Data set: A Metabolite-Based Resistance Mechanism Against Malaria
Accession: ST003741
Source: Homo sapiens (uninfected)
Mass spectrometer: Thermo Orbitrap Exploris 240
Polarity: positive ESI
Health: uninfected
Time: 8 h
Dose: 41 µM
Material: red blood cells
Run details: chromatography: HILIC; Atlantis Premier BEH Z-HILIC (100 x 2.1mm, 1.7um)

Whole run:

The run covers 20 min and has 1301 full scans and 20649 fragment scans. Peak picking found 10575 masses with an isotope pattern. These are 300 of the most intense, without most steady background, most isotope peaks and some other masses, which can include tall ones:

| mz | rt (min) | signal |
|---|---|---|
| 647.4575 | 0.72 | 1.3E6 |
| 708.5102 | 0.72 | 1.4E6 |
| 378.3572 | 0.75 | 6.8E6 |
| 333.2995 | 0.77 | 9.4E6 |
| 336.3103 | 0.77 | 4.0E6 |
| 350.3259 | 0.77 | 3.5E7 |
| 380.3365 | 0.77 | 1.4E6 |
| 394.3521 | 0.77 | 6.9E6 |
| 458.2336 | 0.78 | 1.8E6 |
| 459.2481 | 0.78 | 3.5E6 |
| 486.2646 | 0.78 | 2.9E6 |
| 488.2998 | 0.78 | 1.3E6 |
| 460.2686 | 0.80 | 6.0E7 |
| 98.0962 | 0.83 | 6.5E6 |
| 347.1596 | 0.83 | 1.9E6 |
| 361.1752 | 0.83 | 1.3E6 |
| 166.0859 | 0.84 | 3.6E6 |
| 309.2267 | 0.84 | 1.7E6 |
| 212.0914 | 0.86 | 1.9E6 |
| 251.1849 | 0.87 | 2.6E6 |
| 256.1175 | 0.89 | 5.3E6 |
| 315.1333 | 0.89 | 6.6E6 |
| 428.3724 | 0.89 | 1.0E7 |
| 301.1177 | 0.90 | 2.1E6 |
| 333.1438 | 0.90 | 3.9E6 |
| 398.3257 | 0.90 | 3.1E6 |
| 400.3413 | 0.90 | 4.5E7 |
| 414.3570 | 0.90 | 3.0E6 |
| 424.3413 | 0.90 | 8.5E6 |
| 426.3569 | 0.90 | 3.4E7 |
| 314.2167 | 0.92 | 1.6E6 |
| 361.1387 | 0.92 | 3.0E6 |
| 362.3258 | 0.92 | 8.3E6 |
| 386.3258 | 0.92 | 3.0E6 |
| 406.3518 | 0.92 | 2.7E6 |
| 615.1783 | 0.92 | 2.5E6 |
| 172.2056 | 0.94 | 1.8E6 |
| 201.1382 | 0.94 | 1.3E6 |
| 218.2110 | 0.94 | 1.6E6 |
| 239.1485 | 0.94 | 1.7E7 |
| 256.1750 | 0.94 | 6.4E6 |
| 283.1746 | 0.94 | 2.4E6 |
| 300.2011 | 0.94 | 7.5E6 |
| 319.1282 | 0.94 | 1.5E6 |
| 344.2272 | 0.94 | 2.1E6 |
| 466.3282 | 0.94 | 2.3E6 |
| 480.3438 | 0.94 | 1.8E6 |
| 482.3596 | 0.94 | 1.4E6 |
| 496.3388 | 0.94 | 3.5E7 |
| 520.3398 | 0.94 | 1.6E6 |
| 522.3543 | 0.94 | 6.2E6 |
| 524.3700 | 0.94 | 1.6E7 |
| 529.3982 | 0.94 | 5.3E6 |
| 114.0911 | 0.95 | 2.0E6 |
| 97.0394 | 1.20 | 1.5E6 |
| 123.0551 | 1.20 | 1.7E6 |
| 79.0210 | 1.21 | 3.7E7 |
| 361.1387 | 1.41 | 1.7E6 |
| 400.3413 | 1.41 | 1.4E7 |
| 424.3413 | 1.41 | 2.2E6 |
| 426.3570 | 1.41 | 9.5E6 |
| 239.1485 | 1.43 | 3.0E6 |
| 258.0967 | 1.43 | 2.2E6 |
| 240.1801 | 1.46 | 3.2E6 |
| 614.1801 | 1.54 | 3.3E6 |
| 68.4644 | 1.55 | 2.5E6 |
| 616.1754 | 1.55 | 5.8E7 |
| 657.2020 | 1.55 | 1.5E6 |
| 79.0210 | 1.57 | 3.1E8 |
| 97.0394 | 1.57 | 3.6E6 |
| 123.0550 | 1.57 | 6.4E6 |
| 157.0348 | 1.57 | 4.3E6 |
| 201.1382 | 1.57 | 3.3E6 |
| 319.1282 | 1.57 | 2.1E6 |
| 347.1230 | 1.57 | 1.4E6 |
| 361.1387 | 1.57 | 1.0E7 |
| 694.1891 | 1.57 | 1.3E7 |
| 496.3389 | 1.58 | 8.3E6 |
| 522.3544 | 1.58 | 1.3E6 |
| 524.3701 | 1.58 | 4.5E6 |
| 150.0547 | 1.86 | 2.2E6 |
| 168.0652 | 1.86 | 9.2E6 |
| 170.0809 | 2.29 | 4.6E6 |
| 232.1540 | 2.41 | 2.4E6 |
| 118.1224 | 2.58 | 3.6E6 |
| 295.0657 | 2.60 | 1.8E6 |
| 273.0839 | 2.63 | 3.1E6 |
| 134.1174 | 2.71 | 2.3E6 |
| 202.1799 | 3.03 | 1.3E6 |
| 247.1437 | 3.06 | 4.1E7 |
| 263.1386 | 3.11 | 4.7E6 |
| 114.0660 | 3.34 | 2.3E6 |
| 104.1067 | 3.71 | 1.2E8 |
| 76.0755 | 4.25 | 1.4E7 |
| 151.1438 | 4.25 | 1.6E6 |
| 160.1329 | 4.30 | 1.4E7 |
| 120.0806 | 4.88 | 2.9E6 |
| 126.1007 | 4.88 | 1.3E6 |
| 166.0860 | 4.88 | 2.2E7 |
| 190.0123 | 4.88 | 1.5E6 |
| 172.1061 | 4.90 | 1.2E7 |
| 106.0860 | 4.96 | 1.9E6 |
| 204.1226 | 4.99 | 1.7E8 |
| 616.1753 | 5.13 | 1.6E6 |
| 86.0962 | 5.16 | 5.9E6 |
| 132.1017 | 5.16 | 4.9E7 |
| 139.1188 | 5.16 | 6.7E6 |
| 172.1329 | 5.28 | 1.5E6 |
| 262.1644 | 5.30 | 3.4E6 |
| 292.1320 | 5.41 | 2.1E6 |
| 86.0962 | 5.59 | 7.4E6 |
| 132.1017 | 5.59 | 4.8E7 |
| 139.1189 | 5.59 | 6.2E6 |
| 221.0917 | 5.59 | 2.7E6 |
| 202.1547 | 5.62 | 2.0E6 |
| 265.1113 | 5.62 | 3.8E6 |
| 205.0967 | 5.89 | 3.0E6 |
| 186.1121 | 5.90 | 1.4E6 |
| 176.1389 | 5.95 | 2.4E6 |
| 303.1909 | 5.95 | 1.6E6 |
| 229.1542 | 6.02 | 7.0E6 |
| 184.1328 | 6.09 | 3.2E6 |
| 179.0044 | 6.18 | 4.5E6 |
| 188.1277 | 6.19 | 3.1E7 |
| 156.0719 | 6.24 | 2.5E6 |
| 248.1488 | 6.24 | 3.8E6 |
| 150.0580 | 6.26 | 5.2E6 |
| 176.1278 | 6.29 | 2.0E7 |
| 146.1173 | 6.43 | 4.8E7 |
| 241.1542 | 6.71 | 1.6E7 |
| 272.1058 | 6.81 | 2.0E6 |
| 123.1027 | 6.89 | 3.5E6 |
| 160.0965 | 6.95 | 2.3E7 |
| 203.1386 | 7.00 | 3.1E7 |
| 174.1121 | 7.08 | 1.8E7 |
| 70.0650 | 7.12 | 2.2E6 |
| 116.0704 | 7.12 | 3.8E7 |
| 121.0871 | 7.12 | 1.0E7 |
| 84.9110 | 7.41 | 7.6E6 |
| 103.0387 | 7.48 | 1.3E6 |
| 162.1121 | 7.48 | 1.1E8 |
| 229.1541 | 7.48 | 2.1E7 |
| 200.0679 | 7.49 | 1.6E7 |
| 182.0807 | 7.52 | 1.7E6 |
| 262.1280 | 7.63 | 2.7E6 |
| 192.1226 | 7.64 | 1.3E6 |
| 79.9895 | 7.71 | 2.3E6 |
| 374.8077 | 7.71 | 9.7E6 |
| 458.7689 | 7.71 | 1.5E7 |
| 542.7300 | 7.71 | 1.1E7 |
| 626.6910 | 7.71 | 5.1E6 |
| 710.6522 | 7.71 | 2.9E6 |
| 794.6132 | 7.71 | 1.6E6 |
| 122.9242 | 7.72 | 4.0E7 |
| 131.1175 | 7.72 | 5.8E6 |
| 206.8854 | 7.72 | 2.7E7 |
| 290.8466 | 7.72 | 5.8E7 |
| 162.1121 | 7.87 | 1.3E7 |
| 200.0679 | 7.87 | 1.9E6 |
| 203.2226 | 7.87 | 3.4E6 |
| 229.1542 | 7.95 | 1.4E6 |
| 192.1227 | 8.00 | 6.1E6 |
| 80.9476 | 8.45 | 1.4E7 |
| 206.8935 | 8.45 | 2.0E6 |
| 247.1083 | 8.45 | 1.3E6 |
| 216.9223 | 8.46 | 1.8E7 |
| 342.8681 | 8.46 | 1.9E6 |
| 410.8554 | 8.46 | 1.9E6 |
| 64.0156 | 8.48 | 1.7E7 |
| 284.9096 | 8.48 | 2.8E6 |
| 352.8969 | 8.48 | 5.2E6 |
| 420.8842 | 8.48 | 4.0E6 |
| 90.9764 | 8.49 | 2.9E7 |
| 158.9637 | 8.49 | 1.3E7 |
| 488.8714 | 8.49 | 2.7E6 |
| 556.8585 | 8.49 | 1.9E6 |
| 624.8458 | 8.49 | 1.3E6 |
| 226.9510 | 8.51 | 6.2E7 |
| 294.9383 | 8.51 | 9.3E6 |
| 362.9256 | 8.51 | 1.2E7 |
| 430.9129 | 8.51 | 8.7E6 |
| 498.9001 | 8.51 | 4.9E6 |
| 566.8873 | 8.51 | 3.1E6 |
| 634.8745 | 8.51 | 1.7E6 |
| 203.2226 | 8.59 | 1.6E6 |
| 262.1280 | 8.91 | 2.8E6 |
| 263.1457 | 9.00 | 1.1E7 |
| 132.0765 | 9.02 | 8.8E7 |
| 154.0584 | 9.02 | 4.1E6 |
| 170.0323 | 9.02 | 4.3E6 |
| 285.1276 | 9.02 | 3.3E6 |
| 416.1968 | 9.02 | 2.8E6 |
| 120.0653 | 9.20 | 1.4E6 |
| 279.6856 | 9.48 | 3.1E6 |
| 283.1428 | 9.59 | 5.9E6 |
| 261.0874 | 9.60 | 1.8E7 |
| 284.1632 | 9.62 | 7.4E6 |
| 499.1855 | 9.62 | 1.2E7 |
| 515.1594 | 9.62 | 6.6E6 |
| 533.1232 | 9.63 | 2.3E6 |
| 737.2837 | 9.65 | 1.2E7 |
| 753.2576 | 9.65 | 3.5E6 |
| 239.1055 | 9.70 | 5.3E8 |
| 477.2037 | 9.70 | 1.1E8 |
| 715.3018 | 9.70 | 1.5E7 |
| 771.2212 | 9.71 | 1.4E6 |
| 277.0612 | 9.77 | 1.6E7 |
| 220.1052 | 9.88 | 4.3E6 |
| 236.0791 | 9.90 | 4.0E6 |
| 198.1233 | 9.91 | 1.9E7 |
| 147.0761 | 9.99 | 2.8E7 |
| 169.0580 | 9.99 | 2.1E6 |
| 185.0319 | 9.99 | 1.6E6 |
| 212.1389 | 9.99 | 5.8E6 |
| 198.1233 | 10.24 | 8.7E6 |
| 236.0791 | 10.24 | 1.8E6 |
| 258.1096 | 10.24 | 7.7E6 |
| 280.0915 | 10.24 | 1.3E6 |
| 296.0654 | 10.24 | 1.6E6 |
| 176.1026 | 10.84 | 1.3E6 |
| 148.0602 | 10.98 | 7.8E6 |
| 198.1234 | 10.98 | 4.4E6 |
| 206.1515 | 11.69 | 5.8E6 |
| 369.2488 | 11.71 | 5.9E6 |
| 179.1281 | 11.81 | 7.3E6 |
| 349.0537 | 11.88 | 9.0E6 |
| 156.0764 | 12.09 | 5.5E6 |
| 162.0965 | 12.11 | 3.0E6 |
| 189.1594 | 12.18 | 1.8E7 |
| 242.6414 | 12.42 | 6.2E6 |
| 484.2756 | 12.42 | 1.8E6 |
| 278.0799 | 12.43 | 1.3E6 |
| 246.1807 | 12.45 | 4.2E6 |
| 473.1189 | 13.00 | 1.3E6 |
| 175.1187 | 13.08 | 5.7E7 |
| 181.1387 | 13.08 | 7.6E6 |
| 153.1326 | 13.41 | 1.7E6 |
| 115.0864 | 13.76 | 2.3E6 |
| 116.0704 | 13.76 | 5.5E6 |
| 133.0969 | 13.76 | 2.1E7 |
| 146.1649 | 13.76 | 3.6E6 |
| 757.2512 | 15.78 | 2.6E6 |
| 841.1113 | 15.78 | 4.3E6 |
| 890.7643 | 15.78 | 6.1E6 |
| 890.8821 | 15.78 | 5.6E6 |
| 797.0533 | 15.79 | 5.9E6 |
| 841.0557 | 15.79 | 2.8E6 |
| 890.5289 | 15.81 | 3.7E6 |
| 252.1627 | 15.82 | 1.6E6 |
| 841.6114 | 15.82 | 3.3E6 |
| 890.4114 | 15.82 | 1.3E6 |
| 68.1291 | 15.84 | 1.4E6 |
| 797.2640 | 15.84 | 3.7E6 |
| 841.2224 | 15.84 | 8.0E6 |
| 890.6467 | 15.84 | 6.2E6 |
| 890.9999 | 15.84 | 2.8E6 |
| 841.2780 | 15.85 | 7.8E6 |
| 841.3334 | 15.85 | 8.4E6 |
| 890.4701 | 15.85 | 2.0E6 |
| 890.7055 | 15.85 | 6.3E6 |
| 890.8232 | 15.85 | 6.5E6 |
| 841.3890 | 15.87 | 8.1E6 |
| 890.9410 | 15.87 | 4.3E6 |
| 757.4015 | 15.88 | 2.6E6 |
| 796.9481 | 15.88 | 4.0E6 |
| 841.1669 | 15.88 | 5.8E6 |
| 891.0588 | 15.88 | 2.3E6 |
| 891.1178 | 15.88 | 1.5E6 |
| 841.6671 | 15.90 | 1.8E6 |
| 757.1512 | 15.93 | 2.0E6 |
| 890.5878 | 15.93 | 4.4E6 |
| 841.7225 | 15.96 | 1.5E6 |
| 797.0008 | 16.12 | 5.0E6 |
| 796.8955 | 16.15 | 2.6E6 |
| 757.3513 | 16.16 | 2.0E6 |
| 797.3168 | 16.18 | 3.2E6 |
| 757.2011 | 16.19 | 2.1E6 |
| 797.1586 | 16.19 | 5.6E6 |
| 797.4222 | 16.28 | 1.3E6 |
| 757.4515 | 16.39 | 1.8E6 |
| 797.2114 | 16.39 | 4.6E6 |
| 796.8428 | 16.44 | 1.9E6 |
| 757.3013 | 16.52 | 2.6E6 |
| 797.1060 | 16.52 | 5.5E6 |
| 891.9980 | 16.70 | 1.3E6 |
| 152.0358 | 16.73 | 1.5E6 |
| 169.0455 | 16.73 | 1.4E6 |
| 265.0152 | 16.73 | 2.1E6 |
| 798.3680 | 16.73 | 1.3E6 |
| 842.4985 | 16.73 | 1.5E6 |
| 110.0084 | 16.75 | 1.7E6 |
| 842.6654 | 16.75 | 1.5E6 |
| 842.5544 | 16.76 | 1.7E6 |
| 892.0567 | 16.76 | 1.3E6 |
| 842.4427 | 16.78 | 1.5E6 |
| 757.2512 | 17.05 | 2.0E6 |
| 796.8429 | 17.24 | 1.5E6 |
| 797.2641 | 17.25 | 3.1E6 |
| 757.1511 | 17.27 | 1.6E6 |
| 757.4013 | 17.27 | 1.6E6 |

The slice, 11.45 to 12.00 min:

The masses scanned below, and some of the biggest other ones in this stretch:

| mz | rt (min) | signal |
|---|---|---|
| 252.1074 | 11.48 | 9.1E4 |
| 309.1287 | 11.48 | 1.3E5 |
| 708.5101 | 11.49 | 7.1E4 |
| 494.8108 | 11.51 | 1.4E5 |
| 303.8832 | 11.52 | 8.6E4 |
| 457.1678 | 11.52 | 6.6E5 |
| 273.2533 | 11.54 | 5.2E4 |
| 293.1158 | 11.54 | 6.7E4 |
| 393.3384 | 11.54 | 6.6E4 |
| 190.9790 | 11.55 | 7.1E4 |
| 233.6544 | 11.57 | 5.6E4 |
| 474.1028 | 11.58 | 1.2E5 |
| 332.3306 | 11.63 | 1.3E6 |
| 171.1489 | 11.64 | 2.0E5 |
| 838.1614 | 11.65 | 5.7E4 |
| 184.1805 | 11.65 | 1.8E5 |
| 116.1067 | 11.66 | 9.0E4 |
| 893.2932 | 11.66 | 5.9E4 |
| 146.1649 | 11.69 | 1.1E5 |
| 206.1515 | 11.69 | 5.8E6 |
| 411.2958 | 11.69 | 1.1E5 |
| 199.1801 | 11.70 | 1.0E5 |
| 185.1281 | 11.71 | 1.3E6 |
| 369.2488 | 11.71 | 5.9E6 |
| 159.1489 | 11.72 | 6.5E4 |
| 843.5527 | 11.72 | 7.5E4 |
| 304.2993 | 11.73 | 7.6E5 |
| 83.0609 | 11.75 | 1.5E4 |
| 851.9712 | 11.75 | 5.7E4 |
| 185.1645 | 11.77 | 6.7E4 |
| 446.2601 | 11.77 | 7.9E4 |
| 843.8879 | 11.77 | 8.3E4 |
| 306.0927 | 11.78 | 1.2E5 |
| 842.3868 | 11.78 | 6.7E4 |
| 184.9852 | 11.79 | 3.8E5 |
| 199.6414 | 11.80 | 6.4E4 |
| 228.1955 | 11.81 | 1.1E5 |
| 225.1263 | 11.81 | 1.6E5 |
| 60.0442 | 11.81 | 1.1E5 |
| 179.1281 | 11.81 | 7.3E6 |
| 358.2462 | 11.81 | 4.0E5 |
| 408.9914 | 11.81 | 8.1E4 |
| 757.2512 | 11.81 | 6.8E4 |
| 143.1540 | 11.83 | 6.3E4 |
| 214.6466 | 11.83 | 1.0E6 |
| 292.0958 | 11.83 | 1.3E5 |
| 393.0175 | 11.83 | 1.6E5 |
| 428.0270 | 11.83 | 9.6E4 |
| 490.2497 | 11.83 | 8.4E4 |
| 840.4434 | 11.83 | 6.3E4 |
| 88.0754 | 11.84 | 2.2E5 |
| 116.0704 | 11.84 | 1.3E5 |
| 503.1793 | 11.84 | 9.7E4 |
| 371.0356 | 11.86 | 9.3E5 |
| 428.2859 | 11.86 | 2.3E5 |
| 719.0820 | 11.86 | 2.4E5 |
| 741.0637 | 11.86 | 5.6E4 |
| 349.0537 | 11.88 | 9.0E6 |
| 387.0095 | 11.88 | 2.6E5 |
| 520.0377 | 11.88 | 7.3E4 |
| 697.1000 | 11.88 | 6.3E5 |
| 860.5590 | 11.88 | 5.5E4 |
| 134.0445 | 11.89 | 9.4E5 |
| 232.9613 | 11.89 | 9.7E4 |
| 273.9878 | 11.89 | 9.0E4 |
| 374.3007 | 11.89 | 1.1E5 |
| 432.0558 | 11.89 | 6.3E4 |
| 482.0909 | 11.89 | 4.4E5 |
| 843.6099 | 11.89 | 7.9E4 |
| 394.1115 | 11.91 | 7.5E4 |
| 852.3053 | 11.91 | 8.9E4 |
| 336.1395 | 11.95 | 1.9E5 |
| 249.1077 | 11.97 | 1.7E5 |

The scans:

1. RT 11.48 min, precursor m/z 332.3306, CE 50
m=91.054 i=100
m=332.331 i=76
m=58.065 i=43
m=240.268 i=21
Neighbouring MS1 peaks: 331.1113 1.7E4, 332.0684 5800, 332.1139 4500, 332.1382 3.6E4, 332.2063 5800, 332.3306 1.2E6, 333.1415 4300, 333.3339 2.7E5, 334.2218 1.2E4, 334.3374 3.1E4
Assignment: Benzyl-dimethyl-tetradecylammonium, CCCCCCCCCCCCCC[N+](C)(C)Cc1ccccc1 or a close isomer (C23H42N, [M]+).
Fragment ions:
- m/z 58.065 C3H8N+
- m/z 91.054 C7H7+
- m/z 240.268 C16H34N+ (loss of C7H8)
- m/z 332.331 C23H42N+ precursor

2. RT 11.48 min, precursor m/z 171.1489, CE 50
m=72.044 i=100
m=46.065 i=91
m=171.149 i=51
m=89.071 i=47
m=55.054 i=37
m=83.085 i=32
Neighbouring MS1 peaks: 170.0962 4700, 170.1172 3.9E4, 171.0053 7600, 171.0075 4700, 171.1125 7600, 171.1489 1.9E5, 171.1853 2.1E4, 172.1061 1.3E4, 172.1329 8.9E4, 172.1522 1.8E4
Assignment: The ion is C9H19N2O+. Likely class: Organic carbonic acids and derivatives.
Fragment ions:
- m/z 46.065 C2H8N+
- m/z 55.054 C4H7+
- m/z 72.044 C3H6NO+ (loss of C6H13N)
- m/z 83.085 C6H11+ (loss of C3H8N2O)
- m/z 89.071 C3H9N2O+ (loss of C6H10)
- m/z 171.149 C9H19N2O+ precursor

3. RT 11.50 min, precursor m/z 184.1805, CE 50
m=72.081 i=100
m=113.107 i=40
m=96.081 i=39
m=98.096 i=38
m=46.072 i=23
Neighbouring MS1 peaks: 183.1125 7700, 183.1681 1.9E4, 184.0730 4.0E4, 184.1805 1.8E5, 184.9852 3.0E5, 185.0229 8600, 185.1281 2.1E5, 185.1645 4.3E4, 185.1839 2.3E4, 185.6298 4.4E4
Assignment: Ion C10H22N3+, likely [M+H]+ of C10H21N3; structure open.
Candidates for C10H21N3 [M+H]+, with the chance of each:
- N'-(3,4,5,6-tetrahydro-2H-azepin-7-yl)butane-1,4-diamine, NCCCCNC1=NCCCCC1: 0.18
- other: 0.82
Fragment ions:
- m/z 72.081 C4H10N+
- m/z 96.081 C6H10N+ (loss of C4H12N2)
- m/z 98.096 C6H12N+ (loss of C4H10N2)
- m/z 113.107 C6H13N2+ (loss of C4H9N)

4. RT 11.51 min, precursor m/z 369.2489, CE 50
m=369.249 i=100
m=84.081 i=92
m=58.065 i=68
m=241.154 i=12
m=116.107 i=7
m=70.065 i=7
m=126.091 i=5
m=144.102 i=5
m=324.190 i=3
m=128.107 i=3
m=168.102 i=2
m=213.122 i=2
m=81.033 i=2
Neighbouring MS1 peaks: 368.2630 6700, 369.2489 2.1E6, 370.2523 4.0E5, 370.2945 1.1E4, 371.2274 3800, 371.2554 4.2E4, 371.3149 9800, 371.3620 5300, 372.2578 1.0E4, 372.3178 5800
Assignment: Best ion formula, uncertain: C18H33N4O4+.
Fragment ions:
- m/z 58.065 C3H8N+
- m/z 70.065 C4H8N+
- m/z 84.081 C5H10N+
- m/z 116.107 C6H14NO+
- m/z 126.091 C7H12NO+
- m/z 144.102 C7H14NO2+
- m/z 241.154 C12H21N2O3+
- m/z 369.249 C18H33N4O4+ precursor

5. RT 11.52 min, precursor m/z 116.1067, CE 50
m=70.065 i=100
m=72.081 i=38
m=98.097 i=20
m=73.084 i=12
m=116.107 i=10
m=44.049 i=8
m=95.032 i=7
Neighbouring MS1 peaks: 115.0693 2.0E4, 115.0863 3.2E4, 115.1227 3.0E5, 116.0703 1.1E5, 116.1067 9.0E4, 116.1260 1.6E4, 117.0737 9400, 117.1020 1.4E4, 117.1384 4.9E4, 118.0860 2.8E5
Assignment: The ion is C6H14NO+.
Fragment ions:
- m/z 44.049 C2H6N+ (loss of C4H8O)
- m/z 70.065 C4H8N+ (loss of C2H6O)
- m/z 72.081 C4H10N+ (loss of C2H4O)
- m/z 98.097 C6H12N+ (loss of H2O)
- m/z 116.107 C6H14NO+ precursor

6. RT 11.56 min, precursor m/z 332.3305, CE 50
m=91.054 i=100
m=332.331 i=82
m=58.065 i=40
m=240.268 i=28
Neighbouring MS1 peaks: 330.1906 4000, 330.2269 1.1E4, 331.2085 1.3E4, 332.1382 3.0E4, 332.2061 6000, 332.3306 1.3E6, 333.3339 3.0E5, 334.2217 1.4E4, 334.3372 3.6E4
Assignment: Benzyl-dimethyl-tetradecylammonium, CCCCCCCCCCCCCC[N+](C)(C)Cc1ccccc1 or a close isomer (C23H42N, [M]+).
Fragment ions:
- m/z 58.065 C3H8N+
- m/z 91.054 C7H7+
- m/z 240.268 C16H34N+ (loss of C7H8)
- m/z 332.331 C23H42N+ precursor

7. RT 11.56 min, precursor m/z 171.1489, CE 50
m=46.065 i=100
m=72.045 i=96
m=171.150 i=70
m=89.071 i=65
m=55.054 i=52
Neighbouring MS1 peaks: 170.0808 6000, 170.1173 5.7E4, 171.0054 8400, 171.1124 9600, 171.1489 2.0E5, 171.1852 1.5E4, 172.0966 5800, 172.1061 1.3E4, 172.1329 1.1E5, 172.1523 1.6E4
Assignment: Ion C9H19N2O+, likely [M+H]+ of C9H18N2O; structure open. Likely class: Organic carbonic acids and derivatives.
Candidates for C9H18N2O [M+H]+, with the chance of each:
- 3-Cyclohexyl-1,1-dimethylurea, CN(C)C(=O)NC1CCCCC1: 0.31
- other: 0.69
Fragment ions:
- m/z 46.065 C2H8N+
- m/z 55.054 C4H7+
- m/z 72.045 C3H6NO+ (loss of C6H13N)
- m/z 89.071 C3H9N2O+ (loss of C6H10)
- m/z 171.150 C9H19N2O+ precursor

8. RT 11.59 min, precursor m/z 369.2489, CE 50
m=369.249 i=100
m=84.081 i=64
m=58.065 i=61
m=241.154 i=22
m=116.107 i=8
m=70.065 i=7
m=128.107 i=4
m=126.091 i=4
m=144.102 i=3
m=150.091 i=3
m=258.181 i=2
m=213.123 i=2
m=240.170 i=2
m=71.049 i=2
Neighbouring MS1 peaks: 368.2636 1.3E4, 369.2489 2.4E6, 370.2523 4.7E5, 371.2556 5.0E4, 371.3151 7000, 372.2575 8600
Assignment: Best ion formula, uncertain: C18H33N4O4+.
Fragment ions:
- m/z 58.065 C3H8N+
- m/z 70.065 C4H8N+
- m/z 84.081 C5H10N+
- m/z 116.107 C6H14NO+
- m/z 126.091 C7H12NO+
- m/z 128.107 C7H14NO+
- m/z 144.102 C7H14NO2+
- m/z 150.091 C9H12NO+
- m/z 241.154 C12H21N2O3+
- m/z 369.249 C18H33N4O4+ precursor

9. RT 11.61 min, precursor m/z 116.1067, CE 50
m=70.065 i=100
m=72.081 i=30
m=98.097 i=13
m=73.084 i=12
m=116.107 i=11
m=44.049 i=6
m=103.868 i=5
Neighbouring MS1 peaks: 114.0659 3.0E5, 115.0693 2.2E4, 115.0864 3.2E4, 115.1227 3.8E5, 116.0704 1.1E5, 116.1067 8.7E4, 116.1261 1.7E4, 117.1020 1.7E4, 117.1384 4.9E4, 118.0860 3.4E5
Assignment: The ion is C6H14NO+.
Fragment ions:
- m/z 44.049 C2H6N+ (loss of C4H8O)
- m/z 70.065 C4H8N+ (loss of C2H6O)
- m/z 72.081 C4H10N+ (loss of C2H4O)
- m/z 98.097 C6H12N+ (loss of H2O)
- m/z 116.107 C6H14NO+ precursor

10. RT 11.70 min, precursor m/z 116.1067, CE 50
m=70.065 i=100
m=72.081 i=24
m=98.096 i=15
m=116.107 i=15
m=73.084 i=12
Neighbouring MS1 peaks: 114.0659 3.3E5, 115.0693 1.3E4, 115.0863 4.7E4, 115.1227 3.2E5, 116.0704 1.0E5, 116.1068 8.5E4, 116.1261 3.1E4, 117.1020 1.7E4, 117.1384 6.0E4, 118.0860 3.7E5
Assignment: The ion is C6H14NO+.
Fragment ions:
- m/z 70.065 C4H8N+ (loss of C2H6O)
- m/z 72.081 C4H10N+ (loss of C2H4O)
- m/z 98.096 C6H12N+ (loss of H2O)
- m/z 116.107 C6H14NO+ precursor

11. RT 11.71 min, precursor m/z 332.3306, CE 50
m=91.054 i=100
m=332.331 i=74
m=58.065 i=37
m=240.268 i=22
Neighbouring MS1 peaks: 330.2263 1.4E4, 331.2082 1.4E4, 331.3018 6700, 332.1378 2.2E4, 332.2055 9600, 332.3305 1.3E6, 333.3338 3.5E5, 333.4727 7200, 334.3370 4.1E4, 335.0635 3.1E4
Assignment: Benzyl-dimethyl-tetradecylammonium, CCCCCCCCCCCCCC[N+](C)(C)Cc1ccccc1 or a close isomer (C23H42N, [M]+).
Fragment ions:
- m/z 58.065 C3H8N+
- m/z 91.054 C7H7+
- m/z 240.268 C16H34N+ (loss of C7H8)
- m/z 332.331 C23H42N+ precursor

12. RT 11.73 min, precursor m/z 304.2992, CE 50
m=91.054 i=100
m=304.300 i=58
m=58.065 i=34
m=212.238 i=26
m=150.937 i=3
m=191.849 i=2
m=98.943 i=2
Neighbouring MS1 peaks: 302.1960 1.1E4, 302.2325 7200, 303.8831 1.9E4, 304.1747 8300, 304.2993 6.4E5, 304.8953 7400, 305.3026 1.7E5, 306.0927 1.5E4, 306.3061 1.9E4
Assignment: The ion is C21H38N+.
Fragment ions:
- m/z 58.065 C3H8N+
- m/z 91.054 C7H7+
- m/z 212.238 C14H30N+ (loss of C7H8)
- m/z 304.300 C21H38N+ precursor

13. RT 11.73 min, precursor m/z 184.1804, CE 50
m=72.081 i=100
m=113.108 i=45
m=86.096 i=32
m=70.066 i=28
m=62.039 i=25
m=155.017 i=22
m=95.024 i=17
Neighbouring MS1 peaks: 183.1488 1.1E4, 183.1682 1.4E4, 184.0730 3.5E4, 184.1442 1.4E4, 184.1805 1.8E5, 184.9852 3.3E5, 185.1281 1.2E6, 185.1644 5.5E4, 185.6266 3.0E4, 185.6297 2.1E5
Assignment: The ion is C10H22N3+.
Fragment ions:
- m/z 70.066 C4H8N+
- m/z 72.081 C4H10N+
- m/z 86.096 C5H12N+ (loss of C5H10N2)
- m/z 113.108 C6H13N2+ (loss of C4H9N)

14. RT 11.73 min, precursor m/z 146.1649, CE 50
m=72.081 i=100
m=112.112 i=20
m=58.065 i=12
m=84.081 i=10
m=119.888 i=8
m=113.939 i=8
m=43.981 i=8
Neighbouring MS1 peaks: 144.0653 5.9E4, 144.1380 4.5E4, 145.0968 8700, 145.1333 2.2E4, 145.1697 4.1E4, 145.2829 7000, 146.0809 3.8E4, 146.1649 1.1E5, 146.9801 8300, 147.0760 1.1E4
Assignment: Best structure, with high confidence: spermidine, NCCCCNCCCN (C7H19N3, [M+H]+).
Candidates for C7H19N3 [M+H]+, with the chance of each:
- spermidine, NCCCCNCCCN: 0.92
- other: 0.08
Fragment ions:
- m/z 58.065 C3H8N+ (loss of C4H12N2)
- m/z 72.081 C4H10N+ (piece *CCCCN)

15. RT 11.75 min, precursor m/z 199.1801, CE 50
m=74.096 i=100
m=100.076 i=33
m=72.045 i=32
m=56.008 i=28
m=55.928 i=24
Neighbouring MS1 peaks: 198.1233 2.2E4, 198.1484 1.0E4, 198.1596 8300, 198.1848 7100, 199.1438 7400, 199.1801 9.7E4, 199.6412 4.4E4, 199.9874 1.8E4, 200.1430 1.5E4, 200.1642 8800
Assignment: Ion C11H23N2O+, likely [M+H]+ of C11H22N2O; structure open.
Fragment ions:
- m/z 72.045 C3H6NO+
- m/z 74.096 C4H12N+
- m/z 100.076 C5H10NO+ (loss of C6H13N)

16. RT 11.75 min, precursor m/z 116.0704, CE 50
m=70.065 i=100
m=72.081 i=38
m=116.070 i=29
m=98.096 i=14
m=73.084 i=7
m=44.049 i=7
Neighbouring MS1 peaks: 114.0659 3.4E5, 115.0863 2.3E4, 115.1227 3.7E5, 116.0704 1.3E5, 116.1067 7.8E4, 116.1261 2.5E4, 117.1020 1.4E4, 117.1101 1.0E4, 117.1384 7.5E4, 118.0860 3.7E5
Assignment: Best structure, with high confidence: Proline, O=C(O)C1CCCN1 (C5H9NO2, [M+H]+).
Candidates for C5H9NO2 [M+H]+, with the chance of each:
- Proline, O=C(O)C1CCCN1: 0.94
- other: 0.06
Fragment ions:
- m/z 44.049 C2H6N+ (loss of C3H4O2)
- m/z 70.065 C4H8N+ pyrrolinium (proline/pyrrolidine immonium)
- m/z 72.081 C4H10N+ (loss of CO2)
- m/z 116.070 C5H10NO2+ precursor

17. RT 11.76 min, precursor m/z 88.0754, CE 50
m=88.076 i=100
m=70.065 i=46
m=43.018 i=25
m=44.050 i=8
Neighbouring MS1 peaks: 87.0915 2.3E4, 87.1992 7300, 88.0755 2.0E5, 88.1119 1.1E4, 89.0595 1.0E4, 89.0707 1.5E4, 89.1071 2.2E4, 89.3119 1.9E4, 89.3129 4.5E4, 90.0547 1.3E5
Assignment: Ion C4H10NO+, likely [M+H]+ of C4H9NO; structure open.
Candidates for C4H9NO [M+H]+, with the chance of each:
- Dimethylacetamide, CC(=O)N(C)C: 0.09
- 3-aminobutan-2-one, CC(=O)C(C)N: 0.05
- other: 0.86
Fragment ions:
- m/z 43.018 C2H3O+ (loss of C2H7N)
- m/z 44.050 C2H6N+ (loss of C2H4O)
- m/z 70.065 C4H8N+ (loss of H2O)
- m/z 88.076 C4H10NO+ precursor

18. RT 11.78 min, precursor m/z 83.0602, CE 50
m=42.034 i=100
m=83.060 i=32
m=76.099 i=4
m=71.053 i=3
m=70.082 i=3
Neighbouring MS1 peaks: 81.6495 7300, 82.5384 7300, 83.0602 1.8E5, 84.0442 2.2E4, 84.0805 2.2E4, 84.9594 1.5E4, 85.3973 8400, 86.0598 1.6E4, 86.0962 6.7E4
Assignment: The ion is C4H7N2+.
Fragment ions:
- m/z 42.034 C2H4N+ (loss of C2H3N)
- m/z 83.060 C4H7N2+ precursor

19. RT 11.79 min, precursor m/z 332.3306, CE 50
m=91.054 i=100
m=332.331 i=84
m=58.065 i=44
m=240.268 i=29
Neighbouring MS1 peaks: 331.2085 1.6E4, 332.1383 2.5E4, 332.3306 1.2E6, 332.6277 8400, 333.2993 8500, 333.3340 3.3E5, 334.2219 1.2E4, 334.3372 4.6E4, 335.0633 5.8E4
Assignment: The ion is C23H42N+.
Fragment ions:
- m/z 58.065 C3H8N+
- m/z 91.054 C7H7+
- m/z 240.268 C16H34N+ (loss of C7H8)
- m/z 332.331 C23H42N+ precursor

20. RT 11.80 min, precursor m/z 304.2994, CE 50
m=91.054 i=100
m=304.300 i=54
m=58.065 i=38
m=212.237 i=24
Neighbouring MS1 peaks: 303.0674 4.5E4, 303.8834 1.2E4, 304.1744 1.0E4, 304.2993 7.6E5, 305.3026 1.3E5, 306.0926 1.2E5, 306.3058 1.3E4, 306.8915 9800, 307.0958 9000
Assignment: Benzododecinium, CCCCCCCCCCCC[N+](C)(C)Cc1ccccc1 or a close isomer (C21H38N, [M]+).
Fragment ions:
- m/z 58.065 C3H8N+
- m/z 91.054 C7H7+
- m/z 212.237 C14H30N+ (loss of C7H8)
- m/z 304.300 C21H38N+ precursor

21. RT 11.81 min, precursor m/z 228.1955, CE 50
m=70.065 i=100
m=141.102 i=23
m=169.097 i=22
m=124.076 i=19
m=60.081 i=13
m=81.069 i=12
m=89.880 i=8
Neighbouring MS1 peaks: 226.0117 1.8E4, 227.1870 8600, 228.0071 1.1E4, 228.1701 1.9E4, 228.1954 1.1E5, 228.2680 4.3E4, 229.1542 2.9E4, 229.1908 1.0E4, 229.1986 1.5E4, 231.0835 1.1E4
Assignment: The ion is C13H26NO2+.
Fragment ions:
- m/z 60.081 C3H10N+
- m/z 70.065 C4H8N+
- m/z 81.069 C6H9+
- m/z 124.076 C7H10NO+

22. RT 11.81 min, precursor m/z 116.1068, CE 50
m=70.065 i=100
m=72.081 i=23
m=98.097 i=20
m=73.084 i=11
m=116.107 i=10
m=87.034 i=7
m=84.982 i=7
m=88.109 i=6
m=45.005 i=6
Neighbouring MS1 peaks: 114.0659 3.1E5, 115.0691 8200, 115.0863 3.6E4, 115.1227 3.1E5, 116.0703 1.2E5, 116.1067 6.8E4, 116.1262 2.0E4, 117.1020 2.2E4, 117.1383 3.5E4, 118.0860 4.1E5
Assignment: The ion is C6H14NO+.
Fragment ions:
- m/z 70.065 C4H8N+ (loss of C2H6O)
- m/z 72.081 C4H10N+ (loss of C2H4O)
- m/z 98.097 C6H12N+ (loss of H2O)
- m/z 116.107 C6H14NO+ precursor

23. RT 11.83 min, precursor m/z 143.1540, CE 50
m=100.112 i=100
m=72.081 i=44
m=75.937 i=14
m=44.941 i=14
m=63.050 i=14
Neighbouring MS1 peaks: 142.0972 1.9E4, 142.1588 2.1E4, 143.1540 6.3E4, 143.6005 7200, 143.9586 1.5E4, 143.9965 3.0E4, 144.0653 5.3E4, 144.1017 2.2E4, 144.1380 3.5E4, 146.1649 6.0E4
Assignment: Ion C8H19N2+, likely [M+H]+ of C8H18N2; structure open.
Fragment ions:
- m/z 72.081 C4H10N+ (loss of C4H9N)
- m/z 100.112 C6H14N+ (loss of C2H5N)

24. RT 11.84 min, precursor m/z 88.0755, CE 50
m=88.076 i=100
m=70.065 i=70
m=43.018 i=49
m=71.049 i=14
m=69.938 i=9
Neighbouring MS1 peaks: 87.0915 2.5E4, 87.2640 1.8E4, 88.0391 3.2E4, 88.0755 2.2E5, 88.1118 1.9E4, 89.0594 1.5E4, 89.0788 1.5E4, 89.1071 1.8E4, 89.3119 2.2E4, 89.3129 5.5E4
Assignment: Ion C4H10NO+, likely [M+H]+ of C4H9NO; structure open.
Candidates for C4H9NO [M+H]+, with the chance of each:
- 3-aminobutan-2-one, CC(=O)C(C)N: 0.12
- 4-iminobutan-2-ol, CC(O)CC=N: 0.03
- other: 0.85
Fragment ions:
- m/z 43.018 C2H3O+ (loss of C2H7N)
- m/z 70.065 C4H8N+ (loss of H2O)
- m/z 71.049 C4H7O+ (loss of NH3)
- m/z 88.076 C4H10NO+ precursor

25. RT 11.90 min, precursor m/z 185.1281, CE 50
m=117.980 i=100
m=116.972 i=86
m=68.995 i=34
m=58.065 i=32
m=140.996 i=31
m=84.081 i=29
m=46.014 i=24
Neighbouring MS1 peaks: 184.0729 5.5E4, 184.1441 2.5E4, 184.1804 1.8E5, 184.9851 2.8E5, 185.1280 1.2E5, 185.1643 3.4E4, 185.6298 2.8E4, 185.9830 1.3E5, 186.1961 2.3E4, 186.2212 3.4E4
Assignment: The ion is C9H17N2O2+. A better scan would help confirm this. Some main peaks are unassigned, so the spectrum may be mixed. The spectrum may be mixed.

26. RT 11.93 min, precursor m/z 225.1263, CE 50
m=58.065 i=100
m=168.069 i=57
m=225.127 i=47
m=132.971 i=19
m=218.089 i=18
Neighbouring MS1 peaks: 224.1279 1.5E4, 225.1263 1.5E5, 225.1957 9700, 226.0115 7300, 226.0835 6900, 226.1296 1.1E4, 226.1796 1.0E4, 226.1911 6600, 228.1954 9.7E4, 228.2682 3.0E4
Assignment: Best ion formula, uncertain: C8H21N2O3S+.
Fragment ions:
- m/z 58.065 C3H8N+
- m/z 168.069 C5H14NO3S+ (loss of C3H7N)
- m/z 225.127 C8H21N2O3S+ precursor

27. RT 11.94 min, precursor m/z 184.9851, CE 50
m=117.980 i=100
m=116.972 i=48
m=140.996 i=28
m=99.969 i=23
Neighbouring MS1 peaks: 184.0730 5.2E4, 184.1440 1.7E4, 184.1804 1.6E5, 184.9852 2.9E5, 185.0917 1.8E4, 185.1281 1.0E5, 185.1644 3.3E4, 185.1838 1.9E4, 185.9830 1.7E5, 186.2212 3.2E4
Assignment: Likely inorganic or metal-containing ion.

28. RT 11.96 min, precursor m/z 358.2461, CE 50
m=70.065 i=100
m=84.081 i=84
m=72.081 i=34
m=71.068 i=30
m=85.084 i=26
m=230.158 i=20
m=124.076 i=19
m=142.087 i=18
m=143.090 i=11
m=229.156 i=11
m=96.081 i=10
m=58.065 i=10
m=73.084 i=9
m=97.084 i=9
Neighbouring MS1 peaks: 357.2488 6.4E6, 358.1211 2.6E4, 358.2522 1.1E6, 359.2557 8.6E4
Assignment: Low-mass fragments fit 124.076 C7H10NO+, 96.081 C6H10N+, 84.081 C5H10N+, 72.081 C4H10N+, 70.065 C4H8N+, 58.065 C3H8N+. The spectrum may be mixed.

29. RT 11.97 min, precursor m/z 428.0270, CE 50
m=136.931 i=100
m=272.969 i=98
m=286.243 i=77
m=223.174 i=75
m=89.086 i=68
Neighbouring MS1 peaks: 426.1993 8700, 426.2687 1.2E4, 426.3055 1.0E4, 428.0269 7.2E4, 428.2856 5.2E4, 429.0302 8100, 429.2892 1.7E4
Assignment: Likely inorganic or metal-containing ion. A better scan would help confirm this.

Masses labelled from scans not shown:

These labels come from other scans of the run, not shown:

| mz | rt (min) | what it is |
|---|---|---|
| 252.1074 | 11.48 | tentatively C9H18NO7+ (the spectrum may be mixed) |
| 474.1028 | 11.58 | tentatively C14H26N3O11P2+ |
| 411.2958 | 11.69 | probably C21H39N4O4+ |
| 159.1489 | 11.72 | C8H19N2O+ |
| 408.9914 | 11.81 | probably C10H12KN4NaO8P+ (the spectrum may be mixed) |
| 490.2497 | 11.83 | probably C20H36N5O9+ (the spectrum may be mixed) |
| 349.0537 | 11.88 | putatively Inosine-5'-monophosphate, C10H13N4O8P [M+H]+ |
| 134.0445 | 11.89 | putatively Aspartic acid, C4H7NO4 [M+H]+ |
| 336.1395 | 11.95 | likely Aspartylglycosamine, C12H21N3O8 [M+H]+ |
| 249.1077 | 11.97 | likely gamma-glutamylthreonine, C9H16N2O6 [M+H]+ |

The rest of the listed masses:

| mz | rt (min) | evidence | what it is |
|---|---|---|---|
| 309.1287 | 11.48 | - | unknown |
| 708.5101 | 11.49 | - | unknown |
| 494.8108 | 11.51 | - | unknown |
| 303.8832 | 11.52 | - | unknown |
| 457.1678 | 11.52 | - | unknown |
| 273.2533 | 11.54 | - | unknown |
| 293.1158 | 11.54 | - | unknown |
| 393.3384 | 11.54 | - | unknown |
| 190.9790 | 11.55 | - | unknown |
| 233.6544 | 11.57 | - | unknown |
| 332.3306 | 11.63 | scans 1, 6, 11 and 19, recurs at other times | Benzyl-dimethyl-tetradecylammonium or an isomer, C23H42N [M]+, usually a lab contaminant (perhaps background, or a peak's tail) |
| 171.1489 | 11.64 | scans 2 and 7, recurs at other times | probably C9H18N2O [M+H]+ (perhaps background, or a peak's tail) |
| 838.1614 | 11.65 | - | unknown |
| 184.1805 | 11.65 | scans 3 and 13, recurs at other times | probably C10H21N3 [M+H]+ (perhaps background, or a peak's tail) |
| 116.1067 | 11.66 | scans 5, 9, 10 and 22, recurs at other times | C6H14NO+ (perhaps background, or a peak's tail) |
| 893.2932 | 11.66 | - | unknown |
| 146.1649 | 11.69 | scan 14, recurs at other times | spermidine, C7H19N3 [M+H]+ (perhaps background, or a peak's tail) |
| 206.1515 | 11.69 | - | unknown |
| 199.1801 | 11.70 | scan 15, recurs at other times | probably C11H22N2O [M+H]+ (perhaps background, or a peak's tail) |
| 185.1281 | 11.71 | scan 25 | probably C9H17N2O2+ (the spectrum may be mixed) |
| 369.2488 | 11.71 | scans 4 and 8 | tentatively C18H33N4O4+ |
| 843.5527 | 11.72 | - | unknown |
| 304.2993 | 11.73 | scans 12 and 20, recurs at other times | Benzododecinium or an isomer, C21H38N [M]+, usually a lab contaminant (perhaps background, or a peak's tail) |
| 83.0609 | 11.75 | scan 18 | C4H7N2+ |
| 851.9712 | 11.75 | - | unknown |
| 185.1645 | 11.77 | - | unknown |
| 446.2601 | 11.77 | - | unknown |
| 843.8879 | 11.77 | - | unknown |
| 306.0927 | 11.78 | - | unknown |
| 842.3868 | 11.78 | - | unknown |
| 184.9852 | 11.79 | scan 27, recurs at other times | probably an inorganic or metal-containing ion (perhaps background, or a peak's tail) |
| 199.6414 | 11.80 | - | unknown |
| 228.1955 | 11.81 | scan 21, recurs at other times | C13H26NO2+ (perhaps background, or a peak's tail) |
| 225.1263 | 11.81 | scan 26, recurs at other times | tentatively C8H21N2O3S+ (perhaps background, or a peak's tail) |
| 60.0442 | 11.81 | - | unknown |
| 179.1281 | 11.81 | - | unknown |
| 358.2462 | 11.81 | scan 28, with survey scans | probably an isotope peak of 357.2489 |
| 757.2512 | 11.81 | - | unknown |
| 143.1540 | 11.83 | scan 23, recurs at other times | probably C8H18N2 [M+H]+ (perhaps background, or a peak's tail) |
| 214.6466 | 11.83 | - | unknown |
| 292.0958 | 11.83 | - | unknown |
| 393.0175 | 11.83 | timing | probably [M+2Na-H]+ of the molecule that gives 349.0537 (putatively Inosine-5'-monophosphate) |
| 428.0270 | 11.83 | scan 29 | probably an inorganic or metal-containing ion |
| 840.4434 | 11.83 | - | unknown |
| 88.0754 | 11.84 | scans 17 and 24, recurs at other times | probably C4H9NO [M+H]+ (perhaps background, or a peak's tail) |
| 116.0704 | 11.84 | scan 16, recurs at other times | Proline, C5H9NO2 [M+H]+ (perhaps background, or a peak's tail) |
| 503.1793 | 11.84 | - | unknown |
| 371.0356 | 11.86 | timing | probably [M+Na]+ of the molecule that gives 349.0537 (putatively Inosine-5'-monophosphate) |
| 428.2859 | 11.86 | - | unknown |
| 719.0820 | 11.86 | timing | probably [2M+Na]+ of the molecule that gives 349.0537 (putatively Inosine-5'-monophosphate) |
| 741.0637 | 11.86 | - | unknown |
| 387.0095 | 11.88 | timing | probably [M+K]+ of the molecule that gives 349.0537 (putatively Inosine-5'-monophosphate) |
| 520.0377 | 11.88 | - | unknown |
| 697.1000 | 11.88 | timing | probably [2M+H]+ of the molecule that gives 349.0537 (putatively Inosine-5'-monophosphate) |
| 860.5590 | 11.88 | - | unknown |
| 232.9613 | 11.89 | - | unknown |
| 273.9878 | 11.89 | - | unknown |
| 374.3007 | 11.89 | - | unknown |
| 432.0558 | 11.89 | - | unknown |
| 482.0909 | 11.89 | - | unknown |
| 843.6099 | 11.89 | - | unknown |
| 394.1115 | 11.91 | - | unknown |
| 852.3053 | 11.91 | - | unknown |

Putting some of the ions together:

- At 11.88 min, 6 masses probably come from one molecule, putatively Inosine-5'-monophosphate (C10H13N4O8P): 349.0537 [M+H]+, 371.0356 [M+Na]+, 387.0095 [M+K]+, 393.0175 [M+2Na-H]+, 697.1000 [2M+H]+ and 719.0820 [2M+Na]+.